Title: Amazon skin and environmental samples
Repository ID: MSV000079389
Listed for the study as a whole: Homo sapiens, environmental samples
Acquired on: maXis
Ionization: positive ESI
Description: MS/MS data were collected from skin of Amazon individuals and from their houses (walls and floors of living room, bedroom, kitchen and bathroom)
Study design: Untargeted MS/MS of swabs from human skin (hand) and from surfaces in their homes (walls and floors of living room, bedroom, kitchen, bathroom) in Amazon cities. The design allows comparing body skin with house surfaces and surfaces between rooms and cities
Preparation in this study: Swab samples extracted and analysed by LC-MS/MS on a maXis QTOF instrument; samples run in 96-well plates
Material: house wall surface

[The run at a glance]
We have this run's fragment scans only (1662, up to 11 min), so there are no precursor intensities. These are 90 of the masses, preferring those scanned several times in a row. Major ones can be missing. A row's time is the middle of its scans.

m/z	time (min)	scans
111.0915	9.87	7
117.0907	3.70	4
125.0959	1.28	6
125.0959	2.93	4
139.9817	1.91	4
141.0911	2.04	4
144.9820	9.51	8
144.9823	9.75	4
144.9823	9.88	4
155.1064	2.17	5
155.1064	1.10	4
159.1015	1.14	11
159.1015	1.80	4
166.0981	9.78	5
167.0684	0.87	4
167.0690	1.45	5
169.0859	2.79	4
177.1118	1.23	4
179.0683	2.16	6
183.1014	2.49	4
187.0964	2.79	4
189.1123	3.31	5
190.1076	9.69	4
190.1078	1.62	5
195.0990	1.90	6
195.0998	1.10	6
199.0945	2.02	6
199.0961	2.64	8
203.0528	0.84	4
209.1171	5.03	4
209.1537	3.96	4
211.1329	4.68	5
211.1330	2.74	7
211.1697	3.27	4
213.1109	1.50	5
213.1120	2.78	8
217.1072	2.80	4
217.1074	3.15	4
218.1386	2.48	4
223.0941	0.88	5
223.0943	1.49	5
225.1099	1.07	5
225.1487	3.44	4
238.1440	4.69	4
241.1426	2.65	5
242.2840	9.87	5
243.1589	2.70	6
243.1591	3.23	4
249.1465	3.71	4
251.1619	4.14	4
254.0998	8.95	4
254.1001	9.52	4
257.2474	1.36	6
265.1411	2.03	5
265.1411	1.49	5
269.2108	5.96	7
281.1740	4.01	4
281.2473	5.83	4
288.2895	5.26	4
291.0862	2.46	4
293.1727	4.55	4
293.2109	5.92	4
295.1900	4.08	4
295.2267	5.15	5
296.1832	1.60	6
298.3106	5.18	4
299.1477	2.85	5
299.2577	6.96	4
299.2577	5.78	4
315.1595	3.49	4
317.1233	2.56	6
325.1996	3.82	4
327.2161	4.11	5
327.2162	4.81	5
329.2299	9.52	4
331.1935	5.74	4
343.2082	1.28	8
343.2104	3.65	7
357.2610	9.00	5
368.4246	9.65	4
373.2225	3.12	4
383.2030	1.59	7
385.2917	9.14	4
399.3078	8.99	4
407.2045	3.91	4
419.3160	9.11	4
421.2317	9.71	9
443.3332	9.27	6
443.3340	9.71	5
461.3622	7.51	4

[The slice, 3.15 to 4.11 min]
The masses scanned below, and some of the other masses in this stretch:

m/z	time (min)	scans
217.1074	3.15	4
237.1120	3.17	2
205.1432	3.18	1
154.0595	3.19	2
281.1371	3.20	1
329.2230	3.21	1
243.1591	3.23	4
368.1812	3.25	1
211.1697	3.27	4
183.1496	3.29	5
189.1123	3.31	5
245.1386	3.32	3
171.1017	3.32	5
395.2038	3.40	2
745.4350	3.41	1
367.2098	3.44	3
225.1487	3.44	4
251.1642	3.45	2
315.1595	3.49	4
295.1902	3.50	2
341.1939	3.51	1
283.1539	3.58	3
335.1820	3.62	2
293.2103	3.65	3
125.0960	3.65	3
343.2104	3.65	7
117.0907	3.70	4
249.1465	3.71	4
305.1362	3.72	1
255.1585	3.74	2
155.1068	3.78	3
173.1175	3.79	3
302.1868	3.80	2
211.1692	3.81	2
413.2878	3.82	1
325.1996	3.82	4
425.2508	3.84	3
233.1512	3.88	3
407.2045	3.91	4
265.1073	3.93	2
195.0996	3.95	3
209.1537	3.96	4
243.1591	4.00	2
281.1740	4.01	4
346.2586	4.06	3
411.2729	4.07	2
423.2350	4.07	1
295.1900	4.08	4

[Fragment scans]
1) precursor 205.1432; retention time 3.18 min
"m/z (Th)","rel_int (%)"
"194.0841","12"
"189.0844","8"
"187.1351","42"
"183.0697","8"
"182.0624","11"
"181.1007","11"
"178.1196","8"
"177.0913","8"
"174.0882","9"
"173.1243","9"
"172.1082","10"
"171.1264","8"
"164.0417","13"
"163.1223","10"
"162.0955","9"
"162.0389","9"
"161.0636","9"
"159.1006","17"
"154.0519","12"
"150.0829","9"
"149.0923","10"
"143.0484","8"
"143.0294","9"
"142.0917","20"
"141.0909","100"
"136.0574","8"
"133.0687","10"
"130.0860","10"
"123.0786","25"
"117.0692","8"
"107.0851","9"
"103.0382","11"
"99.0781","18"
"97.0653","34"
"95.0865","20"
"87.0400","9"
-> Ion formula C10H21O4+; adduct and structure open.

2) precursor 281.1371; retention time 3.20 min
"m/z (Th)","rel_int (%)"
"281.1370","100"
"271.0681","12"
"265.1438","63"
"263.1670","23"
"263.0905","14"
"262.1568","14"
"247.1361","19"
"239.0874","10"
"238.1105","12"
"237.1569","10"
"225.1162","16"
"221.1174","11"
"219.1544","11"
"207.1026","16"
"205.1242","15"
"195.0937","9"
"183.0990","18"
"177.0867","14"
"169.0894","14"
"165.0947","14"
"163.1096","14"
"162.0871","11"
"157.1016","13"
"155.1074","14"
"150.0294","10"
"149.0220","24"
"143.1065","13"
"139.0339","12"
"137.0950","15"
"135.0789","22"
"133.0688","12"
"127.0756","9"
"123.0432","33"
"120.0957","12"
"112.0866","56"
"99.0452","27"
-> Ion formula probably C15H21O5+. A better scan would help confirm this.

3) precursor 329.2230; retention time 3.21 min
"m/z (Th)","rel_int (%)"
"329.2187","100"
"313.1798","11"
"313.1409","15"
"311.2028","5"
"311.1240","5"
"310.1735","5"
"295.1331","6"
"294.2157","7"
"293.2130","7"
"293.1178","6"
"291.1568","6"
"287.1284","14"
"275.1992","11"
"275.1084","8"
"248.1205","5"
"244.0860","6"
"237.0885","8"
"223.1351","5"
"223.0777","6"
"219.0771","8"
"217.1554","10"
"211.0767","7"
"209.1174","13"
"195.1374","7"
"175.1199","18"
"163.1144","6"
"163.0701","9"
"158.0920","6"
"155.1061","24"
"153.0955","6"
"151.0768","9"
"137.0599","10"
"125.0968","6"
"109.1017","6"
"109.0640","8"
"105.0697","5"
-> By mass alone: 125.0968 C8H13O+, 109.1017 C8H13+, 105.0697 C8H9+.

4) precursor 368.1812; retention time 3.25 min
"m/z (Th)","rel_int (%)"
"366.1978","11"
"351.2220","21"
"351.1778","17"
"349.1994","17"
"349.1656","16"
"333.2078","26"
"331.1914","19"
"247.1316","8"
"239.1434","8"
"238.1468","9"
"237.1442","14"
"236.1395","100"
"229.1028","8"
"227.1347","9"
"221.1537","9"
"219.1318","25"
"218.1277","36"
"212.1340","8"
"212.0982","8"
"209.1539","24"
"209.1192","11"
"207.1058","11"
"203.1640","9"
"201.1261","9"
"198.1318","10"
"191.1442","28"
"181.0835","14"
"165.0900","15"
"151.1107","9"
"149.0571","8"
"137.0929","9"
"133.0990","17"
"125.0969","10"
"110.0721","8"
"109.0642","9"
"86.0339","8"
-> Precursor loses C5H8O4 to 236.1395. By mass alone: 125.0969 C8H13O+.

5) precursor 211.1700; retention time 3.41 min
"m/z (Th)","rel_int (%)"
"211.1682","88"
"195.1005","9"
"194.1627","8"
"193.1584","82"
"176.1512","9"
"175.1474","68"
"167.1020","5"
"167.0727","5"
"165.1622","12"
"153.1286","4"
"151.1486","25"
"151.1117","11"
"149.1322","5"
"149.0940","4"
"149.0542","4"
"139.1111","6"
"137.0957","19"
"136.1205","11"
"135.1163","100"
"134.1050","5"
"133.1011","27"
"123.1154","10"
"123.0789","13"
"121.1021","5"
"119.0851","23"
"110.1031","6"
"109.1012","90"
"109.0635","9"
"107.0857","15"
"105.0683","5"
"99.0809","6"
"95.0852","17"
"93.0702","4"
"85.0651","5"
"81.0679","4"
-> Ion formula C13H23O2+; adduct and structure open. (p = 1.00).
Fragment ions:
  85.0651 C5H9O+
  93.0702 C7H9+
  95.0852 C7H11+
  99.0809 C6H11O+
  107.0857 C8H11+
  109.1012 C8H13+
  121.1021 C9H13+
  133.1011 C10H13+
  135.1163 C10H15+
  137.0957 C9H13O+
  139.1111 C9H15O+
  149.1322 C11H17+
  151.1117 C10H15O+
  151.1486 C11H19+
  175.1474 C13H19+
  193.1584 C13H21O+
  211.1682 precursor

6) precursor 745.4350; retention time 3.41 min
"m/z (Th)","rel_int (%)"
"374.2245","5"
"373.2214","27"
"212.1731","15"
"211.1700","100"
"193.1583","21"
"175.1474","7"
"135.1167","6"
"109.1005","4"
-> Ion formula probably C38H65O14+. (p = 0.88).
Structure candidates for C19H32O7 [2M+H]+, most likely first:
  0.14 CC1=CC(=O)CC(C)(C)C1CCC(C)OC1OC(CO)C(O)C(O)C1O
  0.86 other
Fragment ions:
  109.1005 C8H13+
  135.1167 C10H15+
  175.1474 C13H19+
  193.1583 C13H21O+
  211.1700 C13H23O2+
  373.2214 C19H33O7+

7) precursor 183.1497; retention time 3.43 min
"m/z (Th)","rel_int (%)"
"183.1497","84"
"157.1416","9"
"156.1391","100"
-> Ion formula C10H19N2O+; adduct and structure open. (p = 0.97).
Fragment ions:
  156.1391 C9H18NO+
  183.1497 precursor

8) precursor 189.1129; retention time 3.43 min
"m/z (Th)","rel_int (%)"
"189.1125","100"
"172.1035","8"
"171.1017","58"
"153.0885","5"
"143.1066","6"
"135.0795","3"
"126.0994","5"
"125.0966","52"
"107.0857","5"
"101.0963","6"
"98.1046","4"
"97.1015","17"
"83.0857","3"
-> C9H16O4, seen as [M+H]+. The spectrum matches Azelaic acid, O=C(O)CCCCCCCC(=O)O (MSI level 2). Class: Lipids and lipid-like molecules > Fatty Acyls.
Fragment ions:
  83.0857 C6H11+
  97.1015 C7H13+
  101.0963 C6H13O+
  107.0857 C8H11+
  125.0966 C8H13O+
  135.0795 C9H11O+
  143.1066 C8H15O2+
  171.1017 C9H15O3+
  189.1125 precursor

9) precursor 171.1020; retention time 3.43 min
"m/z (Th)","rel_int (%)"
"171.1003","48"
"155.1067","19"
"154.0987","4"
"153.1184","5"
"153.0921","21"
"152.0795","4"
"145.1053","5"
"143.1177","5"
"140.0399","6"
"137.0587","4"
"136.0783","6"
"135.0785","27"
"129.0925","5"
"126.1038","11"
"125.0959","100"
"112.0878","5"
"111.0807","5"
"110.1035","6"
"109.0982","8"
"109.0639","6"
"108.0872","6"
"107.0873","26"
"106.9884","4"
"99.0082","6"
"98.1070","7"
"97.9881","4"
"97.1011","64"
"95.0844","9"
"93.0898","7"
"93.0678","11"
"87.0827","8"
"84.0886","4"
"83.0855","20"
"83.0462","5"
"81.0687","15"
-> Ion formula C9H15O3+; adduct and structure open. (p = 1.00).
Structure candidates for C9H14O3 [M+H]+, most likely first:
  0.06 3-butyl-3-methyloxolane-2,5-dione, CCCCC1(C)CC(=O)OC1=O
  0.04 4-butyloxane-2,6-dione, CCCCC1CC(=O)OC(=O)C1
  0.90 other
Fragment ions:
  83.0855 C6H11+
  97.1011 C7H13+
  99.0082 C4H3O3+
  109.0639 C7H9O+
  111.0807 C7H11O+
  125.0959 C8H13O+
  137.0587 C8H9O2+
  153.0921 C9H13O2+
  171.1003 precursor

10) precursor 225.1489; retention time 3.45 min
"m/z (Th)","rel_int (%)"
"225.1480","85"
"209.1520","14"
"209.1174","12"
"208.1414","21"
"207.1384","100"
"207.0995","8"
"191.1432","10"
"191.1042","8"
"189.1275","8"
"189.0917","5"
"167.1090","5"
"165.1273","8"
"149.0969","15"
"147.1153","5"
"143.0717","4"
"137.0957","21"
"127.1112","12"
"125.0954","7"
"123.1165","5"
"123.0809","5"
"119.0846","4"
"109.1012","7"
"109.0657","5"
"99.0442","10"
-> Ion formula C13H21O3+; adduct and structure open. (p = 1.00).
Fragment ions:
  99.0442 C5H7O2+
  109.0657 C7H9O+
  109.1012 C8H13+
  119.0846 C9H11+
  123.0809 C8H11O+
  123.1165 C9H15+
  125.0954 C8H13O+
  127.1112 C8H15O+
  137.0957 C9H13O+
  149.0969 C10H13O+
  165.1273 C11H17O+
  189.1275 C13H17O+
  207.1384 C13H19O2+
  209.1174 C12H17O3+
  225.1480 precursor

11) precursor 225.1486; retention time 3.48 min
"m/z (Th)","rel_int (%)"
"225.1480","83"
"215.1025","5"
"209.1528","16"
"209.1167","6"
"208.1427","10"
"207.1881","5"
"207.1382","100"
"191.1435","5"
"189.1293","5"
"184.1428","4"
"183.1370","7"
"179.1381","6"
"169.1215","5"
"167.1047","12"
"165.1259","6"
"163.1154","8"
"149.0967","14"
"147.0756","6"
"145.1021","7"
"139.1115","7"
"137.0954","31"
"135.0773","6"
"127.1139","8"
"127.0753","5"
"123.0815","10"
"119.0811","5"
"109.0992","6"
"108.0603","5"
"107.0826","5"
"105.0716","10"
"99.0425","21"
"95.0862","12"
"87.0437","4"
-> C13H21O3+; most likely C13H20O3 as [M+H]+. No structure assigned. (p = 0.93).
Fragment ions:
  87.0437 C4H7O2+
  95.0862 C7H11+
  123.0815 C8H11O+
  127.0753 C7H11O2+
  137.0954 C9H13O+
  139.1115 C9H15O+
  145.1021 C11H13+
  149.0967 C10H13O+
  169.1215 C10H17O2+
  183.1370 C11H19O2+
  207.1382 C13H19O2+
  209.1167 C12H17O3+
  225.1480 precursor

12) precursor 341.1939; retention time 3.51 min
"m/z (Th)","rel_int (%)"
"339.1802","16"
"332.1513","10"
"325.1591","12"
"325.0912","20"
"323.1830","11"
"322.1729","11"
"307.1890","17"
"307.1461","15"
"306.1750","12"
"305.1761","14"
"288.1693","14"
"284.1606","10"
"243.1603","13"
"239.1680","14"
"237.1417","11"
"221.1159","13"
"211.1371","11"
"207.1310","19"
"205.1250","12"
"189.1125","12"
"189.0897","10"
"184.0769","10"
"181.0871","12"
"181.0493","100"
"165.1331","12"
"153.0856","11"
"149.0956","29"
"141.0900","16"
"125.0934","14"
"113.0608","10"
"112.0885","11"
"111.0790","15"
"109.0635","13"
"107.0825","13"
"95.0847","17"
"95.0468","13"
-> Ion formula probably C18H29O6+. A better scan would help confirm this.

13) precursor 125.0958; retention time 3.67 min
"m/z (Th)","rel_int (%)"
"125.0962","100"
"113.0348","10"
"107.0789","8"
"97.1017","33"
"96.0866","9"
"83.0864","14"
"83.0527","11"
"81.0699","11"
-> Ion formula C8H13O+; adduct and structure open. (p = 0.99).
Fragment ions:
  81.0699 C6H9+
  83.0864 C6H11+
  97.1017 C7H13+
  125.0962 precursor

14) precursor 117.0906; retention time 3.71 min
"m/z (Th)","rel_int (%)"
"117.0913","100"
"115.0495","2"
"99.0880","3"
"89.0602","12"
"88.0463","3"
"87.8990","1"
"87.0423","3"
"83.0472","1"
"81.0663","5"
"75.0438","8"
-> C6H13O2+; most likely C6H12O2 as [M+H]+. No structure assigned. A better scan would help confirm this. (p = 0.89).
Structure candidates for C6H12O2 [M+H]+, most likely first:
  0.14 2-Methylvaleric Acid, CCCC(C)C(=O)O
  0.12 2-ethylbutyric acid, CCC(CC)C(=O)O
  0.10 hexanoate, CCCCCC(=O)O
  0.09 2,2-dimethylbutyric acid, CCC(C)(C)C(=O)O
  0.08 Butyl acetate, CCCCOC(C)=O
  0.47 other
Fragment ions:
  75.0438 C3H7O2+
  89.0602 C4H9O2+
  117.0913 precursor

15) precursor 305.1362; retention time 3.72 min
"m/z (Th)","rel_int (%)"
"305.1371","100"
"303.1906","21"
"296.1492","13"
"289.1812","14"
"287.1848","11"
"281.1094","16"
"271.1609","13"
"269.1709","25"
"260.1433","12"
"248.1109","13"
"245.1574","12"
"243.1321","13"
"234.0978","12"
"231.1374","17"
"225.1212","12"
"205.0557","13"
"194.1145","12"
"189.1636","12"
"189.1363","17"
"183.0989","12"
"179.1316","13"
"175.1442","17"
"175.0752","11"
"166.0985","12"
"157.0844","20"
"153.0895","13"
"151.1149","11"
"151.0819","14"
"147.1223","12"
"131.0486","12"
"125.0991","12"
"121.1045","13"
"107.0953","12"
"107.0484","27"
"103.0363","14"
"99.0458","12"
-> Ion formula probably C15H22NaO5+. Much of the strong signal is not assigned to this ion.

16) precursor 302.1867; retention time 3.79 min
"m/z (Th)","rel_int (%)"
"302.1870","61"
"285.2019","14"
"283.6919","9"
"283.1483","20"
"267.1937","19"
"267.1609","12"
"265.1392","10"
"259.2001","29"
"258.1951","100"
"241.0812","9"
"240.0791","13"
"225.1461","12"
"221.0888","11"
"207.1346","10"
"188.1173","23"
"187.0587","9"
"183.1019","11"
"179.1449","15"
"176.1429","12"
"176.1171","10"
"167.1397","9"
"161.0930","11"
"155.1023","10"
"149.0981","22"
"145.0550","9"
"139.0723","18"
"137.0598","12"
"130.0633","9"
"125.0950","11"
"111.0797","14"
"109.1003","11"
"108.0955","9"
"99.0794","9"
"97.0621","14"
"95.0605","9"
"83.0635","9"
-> Ion formula probably C17H24N3O2+.

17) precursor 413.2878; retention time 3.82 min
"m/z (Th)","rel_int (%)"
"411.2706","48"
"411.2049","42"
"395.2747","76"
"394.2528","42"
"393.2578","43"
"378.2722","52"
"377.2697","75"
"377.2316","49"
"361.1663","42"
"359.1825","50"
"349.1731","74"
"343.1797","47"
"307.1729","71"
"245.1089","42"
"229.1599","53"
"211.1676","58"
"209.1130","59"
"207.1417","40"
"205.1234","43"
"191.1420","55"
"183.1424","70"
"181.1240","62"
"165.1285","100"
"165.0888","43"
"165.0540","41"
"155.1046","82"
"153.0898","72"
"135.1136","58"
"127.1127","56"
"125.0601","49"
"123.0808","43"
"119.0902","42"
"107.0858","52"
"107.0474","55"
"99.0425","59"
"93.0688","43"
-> Ion formula probably C23H41O6+. A better scan would help confirm this.

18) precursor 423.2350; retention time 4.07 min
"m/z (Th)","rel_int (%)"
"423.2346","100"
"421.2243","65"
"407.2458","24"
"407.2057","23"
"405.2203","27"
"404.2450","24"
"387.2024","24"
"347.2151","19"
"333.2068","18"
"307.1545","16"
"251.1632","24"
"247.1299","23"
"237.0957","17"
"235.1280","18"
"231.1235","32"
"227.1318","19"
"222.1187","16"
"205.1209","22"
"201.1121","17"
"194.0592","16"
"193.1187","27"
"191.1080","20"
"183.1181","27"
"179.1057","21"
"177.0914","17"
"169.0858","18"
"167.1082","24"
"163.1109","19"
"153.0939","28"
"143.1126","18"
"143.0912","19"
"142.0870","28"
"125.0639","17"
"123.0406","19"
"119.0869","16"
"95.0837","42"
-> By mass alone: 142.0870 C7H12NO2+.

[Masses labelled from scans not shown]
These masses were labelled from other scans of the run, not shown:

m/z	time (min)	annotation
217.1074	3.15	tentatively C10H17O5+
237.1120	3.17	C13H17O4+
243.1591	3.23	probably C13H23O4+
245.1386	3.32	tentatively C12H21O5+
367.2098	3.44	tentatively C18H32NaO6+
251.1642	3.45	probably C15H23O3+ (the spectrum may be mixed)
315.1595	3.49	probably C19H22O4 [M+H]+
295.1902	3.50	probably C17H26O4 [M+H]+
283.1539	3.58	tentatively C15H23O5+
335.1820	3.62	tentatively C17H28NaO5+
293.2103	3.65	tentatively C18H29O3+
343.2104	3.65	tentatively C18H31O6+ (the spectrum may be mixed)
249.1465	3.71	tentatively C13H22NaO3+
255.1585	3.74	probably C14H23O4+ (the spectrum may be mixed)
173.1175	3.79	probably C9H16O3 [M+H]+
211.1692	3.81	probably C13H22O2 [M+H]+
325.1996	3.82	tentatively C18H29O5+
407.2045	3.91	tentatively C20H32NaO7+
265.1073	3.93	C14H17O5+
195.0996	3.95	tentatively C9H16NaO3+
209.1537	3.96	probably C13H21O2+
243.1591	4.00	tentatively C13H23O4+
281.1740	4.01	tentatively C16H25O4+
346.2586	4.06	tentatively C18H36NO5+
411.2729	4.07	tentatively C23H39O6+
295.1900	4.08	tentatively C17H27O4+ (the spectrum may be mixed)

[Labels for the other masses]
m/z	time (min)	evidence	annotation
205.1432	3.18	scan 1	probably C10H21O4+
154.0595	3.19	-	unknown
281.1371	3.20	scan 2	tentatively C15H21O5+
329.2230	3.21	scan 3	unknown
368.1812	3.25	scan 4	unknown
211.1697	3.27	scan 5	C13H23O2+
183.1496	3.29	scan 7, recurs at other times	C10H19N2O+ (perhaps background, or a peak's tail)
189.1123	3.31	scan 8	putatively Azelaic acid, C9H16O4 [M+H]+
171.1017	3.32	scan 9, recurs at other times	C9H15O3+ (perhaps background, or a peak's tail)
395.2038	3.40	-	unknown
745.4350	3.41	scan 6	tentatively C38H65O14+
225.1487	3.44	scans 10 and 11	probably C13H20O3 [M+H]+
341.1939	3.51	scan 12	tentatively C18H29O6+
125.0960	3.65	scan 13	C8H13O+
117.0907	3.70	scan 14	probably C6H12O2 [M+H]+
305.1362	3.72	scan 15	tentatively C15H22NaO5+ (the spectrum may be mixed)
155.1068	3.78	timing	probably [M+H-H2O]+ of the molecule that gives 173.1175 (C9H16O3)
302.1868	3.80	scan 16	tentatively C17H24N3O2+
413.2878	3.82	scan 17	tentatively C23H41O6+
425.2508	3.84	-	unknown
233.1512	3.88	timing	probably [M+Na]+ of the molecule that gives 211.1692 (C13H22O2)
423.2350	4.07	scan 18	unknown

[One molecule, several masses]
- At 3.79 min, 2 masses probably come from one molecule, C9H16O3: 173.1175 [M+H]+ and 155.1068 [M+H-H2O]+.
- At 3.81 min, 2 masses probably come from one molecule, C13H22O2: 211.1692 [M+H]+ and 233.1512 [M+Na]+.